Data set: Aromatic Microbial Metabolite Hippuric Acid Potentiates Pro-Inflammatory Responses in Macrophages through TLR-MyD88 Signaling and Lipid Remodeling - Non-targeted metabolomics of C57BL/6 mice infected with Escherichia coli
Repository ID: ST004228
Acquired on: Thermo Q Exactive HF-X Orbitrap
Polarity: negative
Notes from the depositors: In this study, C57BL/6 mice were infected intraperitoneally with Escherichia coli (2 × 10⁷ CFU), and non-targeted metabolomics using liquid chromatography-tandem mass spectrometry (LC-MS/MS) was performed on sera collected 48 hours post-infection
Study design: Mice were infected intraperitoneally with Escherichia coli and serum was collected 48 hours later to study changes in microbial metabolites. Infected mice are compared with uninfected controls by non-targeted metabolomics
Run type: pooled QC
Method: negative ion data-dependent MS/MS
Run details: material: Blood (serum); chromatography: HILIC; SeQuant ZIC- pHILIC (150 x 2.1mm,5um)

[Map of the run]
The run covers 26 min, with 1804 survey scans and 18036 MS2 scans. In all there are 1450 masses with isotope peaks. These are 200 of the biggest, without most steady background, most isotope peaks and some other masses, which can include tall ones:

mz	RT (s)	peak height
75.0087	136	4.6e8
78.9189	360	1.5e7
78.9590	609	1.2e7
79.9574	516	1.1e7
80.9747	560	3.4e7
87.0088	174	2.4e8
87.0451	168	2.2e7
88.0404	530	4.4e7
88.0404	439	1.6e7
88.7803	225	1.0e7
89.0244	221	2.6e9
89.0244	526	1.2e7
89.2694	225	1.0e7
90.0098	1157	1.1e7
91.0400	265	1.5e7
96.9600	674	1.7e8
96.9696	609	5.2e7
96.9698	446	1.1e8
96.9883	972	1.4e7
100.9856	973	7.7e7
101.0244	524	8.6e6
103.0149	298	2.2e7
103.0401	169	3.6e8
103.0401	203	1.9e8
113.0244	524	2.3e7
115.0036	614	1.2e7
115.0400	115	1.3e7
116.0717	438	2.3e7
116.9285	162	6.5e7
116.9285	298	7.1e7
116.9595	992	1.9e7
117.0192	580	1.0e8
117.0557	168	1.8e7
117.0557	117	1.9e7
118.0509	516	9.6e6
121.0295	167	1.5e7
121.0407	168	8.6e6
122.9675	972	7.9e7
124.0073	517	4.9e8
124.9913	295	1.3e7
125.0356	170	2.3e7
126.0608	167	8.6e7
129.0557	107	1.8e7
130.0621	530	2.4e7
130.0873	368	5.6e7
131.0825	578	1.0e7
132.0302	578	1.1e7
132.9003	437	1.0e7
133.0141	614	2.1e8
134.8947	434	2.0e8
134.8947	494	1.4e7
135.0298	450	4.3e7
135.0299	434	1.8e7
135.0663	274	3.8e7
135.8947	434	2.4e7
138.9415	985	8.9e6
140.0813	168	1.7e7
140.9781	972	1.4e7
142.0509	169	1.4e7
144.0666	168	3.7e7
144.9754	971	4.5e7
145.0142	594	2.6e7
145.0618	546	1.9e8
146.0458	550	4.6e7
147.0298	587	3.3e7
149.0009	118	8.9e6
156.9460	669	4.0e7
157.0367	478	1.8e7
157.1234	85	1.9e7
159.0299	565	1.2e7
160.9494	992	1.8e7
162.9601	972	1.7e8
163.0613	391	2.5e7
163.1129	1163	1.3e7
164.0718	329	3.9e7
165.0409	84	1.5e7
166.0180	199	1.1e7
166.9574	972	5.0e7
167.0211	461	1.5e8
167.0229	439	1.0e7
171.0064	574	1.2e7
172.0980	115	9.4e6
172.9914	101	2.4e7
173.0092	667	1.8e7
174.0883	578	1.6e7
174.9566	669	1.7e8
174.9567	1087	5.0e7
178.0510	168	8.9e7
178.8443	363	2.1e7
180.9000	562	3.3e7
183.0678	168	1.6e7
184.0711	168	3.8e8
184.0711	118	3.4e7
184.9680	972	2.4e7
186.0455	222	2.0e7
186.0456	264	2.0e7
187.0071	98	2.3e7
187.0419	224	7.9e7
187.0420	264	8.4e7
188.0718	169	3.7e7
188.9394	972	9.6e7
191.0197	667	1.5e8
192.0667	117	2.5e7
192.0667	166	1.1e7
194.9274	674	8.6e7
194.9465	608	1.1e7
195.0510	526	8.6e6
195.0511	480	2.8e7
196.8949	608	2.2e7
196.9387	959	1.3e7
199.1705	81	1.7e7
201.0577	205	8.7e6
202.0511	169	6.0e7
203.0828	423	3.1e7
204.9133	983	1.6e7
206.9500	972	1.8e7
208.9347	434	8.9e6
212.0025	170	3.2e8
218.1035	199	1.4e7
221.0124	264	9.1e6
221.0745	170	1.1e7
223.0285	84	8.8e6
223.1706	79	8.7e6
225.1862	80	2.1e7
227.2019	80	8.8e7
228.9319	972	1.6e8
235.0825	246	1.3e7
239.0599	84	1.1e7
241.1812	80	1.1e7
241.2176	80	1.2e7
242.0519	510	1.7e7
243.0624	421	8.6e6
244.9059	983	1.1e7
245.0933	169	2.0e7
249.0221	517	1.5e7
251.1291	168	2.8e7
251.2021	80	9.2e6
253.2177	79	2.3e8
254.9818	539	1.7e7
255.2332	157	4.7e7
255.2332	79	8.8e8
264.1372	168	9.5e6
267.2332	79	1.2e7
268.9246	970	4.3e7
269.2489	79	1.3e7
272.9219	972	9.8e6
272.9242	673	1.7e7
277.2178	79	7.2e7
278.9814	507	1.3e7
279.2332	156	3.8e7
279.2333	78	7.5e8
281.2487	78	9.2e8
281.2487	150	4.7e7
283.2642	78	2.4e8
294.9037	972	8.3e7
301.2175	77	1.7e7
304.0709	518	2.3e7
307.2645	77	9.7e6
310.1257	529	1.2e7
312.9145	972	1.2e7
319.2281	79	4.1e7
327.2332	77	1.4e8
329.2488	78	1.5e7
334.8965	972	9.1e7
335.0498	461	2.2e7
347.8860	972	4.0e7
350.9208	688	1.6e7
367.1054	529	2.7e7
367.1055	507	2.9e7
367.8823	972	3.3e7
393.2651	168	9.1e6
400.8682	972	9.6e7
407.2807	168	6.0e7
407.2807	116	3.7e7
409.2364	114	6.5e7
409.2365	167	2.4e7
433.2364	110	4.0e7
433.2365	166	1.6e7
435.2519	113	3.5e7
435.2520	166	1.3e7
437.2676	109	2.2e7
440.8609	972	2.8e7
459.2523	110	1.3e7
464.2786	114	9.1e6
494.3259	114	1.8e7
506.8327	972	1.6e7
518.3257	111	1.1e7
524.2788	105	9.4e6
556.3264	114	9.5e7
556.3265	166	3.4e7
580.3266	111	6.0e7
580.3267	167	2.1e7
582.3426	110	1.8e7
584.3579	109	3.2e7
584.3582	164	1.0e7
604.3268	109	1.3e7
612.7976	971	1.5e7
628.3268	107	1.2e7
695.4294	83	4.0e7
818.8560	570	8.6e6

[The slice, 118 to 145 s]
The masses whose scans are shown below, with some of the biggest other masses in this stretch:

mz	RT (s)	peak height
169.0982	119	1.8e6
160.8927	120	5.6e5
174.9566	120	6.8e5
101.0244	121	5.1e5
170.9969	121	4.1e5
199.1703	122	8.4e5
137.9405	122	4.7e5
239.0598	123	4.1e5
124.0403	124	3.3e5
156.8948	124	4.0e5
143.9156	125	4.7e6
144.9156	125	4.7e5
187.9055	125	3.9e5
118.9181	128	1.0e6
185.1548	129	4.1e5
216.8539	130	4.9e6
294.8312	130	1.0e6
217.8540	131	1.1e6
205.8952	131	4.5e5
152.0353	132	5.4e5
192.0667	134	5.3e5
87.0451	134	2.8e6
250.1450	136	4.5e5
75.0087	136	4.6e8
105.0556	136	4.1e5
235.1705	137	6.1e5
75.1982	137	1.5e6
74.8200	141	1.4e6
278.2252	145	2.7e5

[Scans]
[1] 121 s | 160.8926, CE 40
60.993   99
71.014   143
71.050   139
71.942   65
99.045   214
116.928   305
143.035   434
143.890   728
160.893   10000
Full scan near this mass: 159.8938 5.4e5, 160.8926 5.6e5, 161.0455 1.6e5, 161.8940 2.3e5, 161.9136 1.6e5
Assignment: No annotation.

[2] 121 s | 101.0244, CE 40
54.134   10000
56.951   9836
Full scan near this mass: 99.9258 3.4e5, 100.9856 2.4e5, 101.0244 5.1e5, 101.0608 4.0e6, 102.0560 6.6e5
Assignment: Ion formula C4H5O3-; adduct and structure open. This scan alone may not settle the call. The spectrum may be mixed.

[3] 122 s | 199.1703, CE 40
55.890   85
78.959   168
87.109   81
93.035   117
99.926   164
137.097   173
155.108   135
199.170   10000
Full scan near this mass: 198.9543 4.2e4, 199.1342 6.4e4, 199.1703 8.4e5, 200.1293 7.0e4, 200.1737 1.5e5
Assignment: Likely formula C12H24O2 ([M-H]-, ion C12H23O2-).

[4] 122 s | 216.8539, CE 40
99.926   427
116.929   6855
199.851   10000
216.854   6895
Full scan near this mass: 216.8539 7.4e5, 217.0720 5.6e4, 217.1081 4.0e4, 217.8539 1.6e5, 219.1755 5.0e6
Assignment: Reads as inorganic or metal-containing ion. Confidence 0.80.

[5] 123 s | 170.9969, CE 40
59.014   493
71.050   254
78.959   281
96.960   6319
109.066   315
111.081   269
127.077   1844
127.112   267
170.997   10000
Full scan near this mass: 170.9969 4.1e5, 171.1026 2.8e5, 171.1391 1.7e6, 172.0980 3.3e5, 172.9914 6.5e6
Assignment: Ion formula C3H7O6S-; adduct and structure open. Confidence 0.91. Likely class: Organic sulfuric acids and derivatives.
Peak formulas, by exact mass: 170.997 = C3H7O6S- precursor | 96.960 = HO4S- | 59.014 = C2H3O2-

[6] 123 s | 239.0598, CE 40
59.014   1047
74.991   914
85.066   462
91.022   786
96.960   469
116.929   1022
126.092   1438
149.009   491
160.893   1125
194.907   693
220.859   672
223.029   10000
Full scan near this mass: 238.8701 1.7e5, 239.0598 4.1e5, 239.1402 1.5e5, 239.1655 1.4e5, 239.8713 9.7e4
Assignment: Tentative formulas, best first: C8H15O6S- 0.62. Top candidate: [M-H]- of C8H16O6S. Assuming C8H15O6S-: assigned ions: 223.029 C7H11O6S-, 149.009 C4H5O6-, 96.960 HO4S-, 91.022 C3H7OS-, 85.066 C5H9O-, 74.991 C2H3OS-, 59.014 C2H3O2-. The spectrum may be mixed.

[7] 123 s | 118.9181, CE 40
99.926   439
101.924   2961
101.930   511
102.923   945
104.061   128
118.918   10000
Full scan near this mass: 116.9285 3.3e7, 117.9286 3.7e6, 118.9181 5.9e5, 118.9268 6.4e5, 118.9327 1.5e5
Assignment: Reads as inorganic or metal-containing ion. Confidence 0.80. The spectrum may be mixed.

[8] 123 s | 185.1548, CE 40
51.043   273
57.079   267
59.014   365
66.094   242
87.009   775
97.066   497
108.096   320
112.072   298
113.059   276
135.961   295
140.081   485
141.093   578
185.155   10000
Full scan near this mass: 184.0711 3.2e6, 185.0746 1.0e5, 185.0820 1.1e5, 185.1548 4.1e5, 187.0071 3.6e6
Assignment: Likely formula C11H22O2 ([M-H]-, ion C11H21O2-).

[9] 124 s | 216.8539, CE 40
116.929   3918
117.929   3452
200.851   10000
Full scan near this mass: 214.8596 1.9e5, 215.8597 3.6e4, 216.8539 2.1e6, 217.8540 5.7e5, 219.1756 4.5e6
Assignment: Reads as inorganic or metal-containing ion. Confidence 0.80.

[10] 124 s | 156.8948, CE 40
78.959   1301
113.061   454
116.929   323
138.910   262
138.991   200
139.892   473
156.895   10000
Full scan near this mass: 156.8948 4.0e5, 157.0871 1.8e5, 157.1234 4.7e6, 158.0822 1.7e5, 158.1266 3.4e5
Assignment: Reads as inorganic or metal-containing ion. Confidence 0.80. The spectrum may be mixed.

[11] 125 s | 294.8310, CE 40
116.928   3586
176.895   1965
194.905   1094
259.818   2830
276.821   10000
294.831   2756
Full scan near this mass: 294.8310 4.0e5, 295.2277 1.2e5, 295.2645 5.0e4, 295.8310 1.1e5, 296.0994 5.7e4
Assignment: Reads as inorganic or metal-containing ion. Confidence 0.80.

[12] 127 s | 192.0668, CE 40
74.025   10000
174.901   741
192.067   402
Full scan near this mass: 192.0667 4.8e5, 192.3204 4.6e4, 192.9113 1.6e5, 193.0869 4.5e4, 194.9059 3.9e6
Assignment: Likely formula C10H11NO3 ([M-H]-, ion C10H10NO3-). Confidence 0.89.
Peak formulas, by exact mass: 192.067 = C10H10NO3- precursor | 74.025 = C2H4NO2-

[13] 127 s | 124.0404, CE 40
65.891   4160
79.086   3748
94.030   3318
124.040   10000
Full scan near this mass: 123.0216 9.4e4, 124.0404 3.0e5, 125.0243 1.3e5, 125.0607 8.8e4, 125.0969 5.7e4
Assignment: Likely formula C6H7NO2 ([M-H]-, ion C6H6NO2-).

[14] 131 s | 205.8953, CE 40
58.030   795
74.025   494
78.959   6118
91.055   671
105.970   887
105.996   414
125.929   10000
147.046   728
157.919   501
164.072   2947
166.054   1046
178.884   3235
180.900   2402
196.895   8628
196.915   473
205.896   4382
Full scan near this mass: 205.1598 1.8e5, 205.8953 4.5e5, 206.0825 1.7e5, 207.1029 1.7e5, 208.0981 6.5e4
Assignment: Reads as inorganic or metal-containing ion. Confidence 0.80.

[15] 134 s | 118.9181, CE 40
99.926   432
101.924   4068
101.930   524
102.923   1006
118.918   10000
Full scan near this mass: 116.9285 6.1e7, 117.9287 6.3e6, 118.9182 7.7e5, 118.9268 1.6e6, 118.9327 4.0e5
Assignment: Reads as inorganic or metal-containing ion. Confidence 0.80. The spectrum may be mixed.

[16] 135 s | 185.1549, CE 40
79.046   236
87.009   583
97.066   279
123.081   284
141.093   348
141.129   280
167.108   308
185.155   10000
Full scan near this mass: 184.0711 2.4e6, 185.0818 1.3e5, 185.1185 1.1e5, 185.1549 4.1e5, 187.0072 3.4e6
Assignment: Likely formula C11H22O2 ([M-H]-, ion C11H21O2-). Confidence 0.94. Likely class: Fatty Acyls. The spectrum may be mixed.
Peak formulas, by exact mass: 185.155 = C11H21O2- precursor | 141.129 = C9H17O- | 141.093 = C8H13O2- | 123.081 = C8H11O- | 97.066 = C6H9O-

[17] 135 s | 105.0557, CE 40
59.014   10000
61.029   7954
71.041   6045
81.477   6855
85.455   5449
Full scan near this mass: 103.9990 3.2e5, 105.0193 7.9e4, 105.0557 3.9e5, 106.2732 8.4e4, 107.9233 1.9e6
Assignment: Likely formula C4H10O3 ([M-H]-, ion C4H9O3-). Some main peaks are unassigned, so the spectrum may be mixed.

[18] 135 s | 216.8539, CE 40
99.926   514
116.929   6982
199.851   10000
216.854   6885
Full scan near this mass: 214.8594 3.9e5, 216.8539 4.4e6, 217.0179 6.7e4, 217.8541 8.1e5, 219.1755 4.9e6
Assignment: Reads as inorganic or metal-containing ion. Confidence 0.80.

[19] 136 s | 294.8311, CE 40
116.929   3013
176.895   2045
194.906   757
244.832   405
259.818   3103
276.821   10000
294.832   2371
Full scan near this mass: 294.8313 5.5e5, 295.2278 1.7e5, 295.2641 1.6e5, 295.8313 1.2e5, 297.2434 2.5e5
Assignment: Reads as inorganic or metal-containing ion. Confidence 0.80.

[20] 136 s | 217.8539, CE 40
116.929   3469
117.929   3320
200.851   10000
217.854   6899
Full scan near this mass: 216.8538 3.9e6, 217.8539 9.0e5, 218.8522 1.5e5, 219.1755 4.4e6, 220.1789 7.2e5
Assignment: Reads as inorganic or metal-containing ion. Confidence 0.80.

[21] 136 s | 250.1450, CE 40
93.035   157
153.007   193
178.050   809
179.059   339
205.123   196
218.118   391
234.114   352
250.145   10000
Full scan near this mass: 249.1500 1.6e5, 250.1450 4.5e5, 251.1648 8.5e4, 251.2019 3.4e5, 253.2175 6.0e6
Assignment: Likely formula C14H21NO3 ([M-H]-, ion C14H20NO3-). Confidence 0.93.
Peak formulas, by exact mass: 250.145 = C14H20NO3- precursor | 234.114 = C13H16NO3- | 218.118 = C13H16NO2- | 205.123 = C13H17O2- | 179.059 = C9H9NO3-• | 178.050 = C9H8NO3- | 93.035 = C6H5O-

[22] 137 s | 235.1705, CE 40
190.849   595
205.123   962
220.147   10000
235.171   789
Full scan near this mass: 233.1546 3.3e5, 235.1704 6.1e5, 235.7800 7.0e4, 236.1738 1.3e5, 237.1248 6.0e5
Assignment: Likely formula C15H24O2 ([M-H]-, ion C15H23O2-). Confidence 1.00. Likely class: Phenols.
Candidates for C15H24O2 [M-H]-, with the chance of each: 2,6-di-tert-butyl-4-methoxyphenol, COc1cc(C(C)(C)C)c(O)c(C(C)(C)C)c1: 0.31 | 2,5-Di-tert-butyl-4-methoxyphenol, COc1cc(C(C)(C)C)c(O)cc1C(C)(C)C: 0.16 | not listed: 0.53
Peak formulas, by exact mass: 235.171 = C15H23O2- precursor | 220.147 = C14H20O2-• | 205.123 = C13H17O2-

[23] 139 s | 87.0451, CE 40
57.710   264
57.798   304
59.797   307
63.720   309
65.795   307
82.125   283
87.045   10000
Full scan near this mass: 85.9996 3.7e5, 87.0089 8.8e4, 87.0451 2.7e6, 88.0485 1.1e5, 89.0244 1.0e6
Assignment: Ion formula probably C4H7O2-. Another ion of the same compound would help confirm this.

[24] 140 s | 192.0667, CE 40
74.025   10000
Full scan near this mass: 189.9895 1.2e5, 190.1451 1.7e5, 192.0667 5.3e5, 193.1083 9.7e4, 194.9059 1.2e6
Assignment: Likely formula C10H11NO3 ([M-H]-, ion C10H10NO3-). Confidence 0.89.
Peak formulas, by exact mass: 74.025 = C2H4NO2-

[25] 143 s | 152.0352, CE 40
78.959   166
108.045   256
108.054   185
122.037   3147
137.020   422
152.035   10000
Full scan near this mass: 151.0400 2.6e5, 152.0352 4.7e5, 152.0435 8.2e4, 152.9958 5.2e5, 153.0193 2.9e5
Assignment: Likely formula C7H7NO3 ([M-H]-, ion C7H6NO3-).

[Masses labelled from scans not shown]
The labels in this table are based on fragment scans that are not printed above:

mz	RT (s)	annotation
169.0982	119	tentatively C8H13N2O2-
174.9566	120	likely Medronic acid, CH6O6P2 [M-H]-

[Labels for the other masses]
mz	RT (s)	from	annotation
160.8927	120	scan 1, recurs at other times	not assigned (perhaps background, or a peak's tail)
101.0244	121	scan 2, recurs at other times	probably C4H5O3- (the spectrum may be mixed) (perhaps background, or a peak's tail)
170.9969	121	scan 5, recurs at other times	C3H7O6S- (perhaps background, or a peak's tail)
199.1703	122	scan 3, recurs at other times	probably C12H24O2 [M-H]- (perhaps background, or a peak's tail)
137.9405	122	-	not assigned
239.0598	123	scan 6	not assigned
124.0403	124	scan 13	probably C6H7NO2 [M-H]-
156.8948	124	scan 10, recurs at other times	probably an inorganic or metal-containing ion (perhaps background, or a peak's tail)
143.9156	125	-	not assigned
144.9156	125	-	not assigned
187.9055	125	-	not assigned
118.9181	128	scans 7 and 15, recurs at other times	probably an inorganic or metal-containing ion (perhaps background, or a peak's tail)
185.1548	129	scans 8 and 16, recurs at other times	probably C11H22O2 [M-H]- (perhaps background, or a peak's tail)
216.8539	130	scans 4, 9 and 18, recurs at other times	probably an inorganic or metal-containing ion (perhaps background, or a peak's tail)
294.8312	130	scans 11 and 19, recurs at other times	probably an inorganic or metal-containing ion (perhaps background, or a peak's tail)
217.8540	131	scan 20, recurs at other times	probably an inorganic or metal-containing ion (perhaps background, or a peak's tail)
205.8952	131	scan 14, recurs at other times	probably an inorganic or metal-containing ion (perhaps background, or a peak's tail)
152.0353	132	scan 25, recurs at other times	probably C7H7NO3 [M-H]- (perhaps background, or a peak's tail)
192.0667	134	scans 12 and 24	probably C10H11NO3 [M-H]-
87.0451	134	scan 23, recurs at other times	tentatively C4H7O2- (perhaps background, or a peak's tail)
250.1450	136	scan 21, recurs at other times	probably C14H21NO3 [M-H]- (perhaps background, or a peak's tail)
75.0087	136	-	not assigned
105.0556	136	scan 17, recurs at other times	probably C4H10O3 [M-H]- (the spectrum may be mixed) (perhaps background, or a peak's tail)
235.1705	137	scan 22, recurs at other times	probably C15H24O2 [M-H]- (perhaps background, or a peak's tail)
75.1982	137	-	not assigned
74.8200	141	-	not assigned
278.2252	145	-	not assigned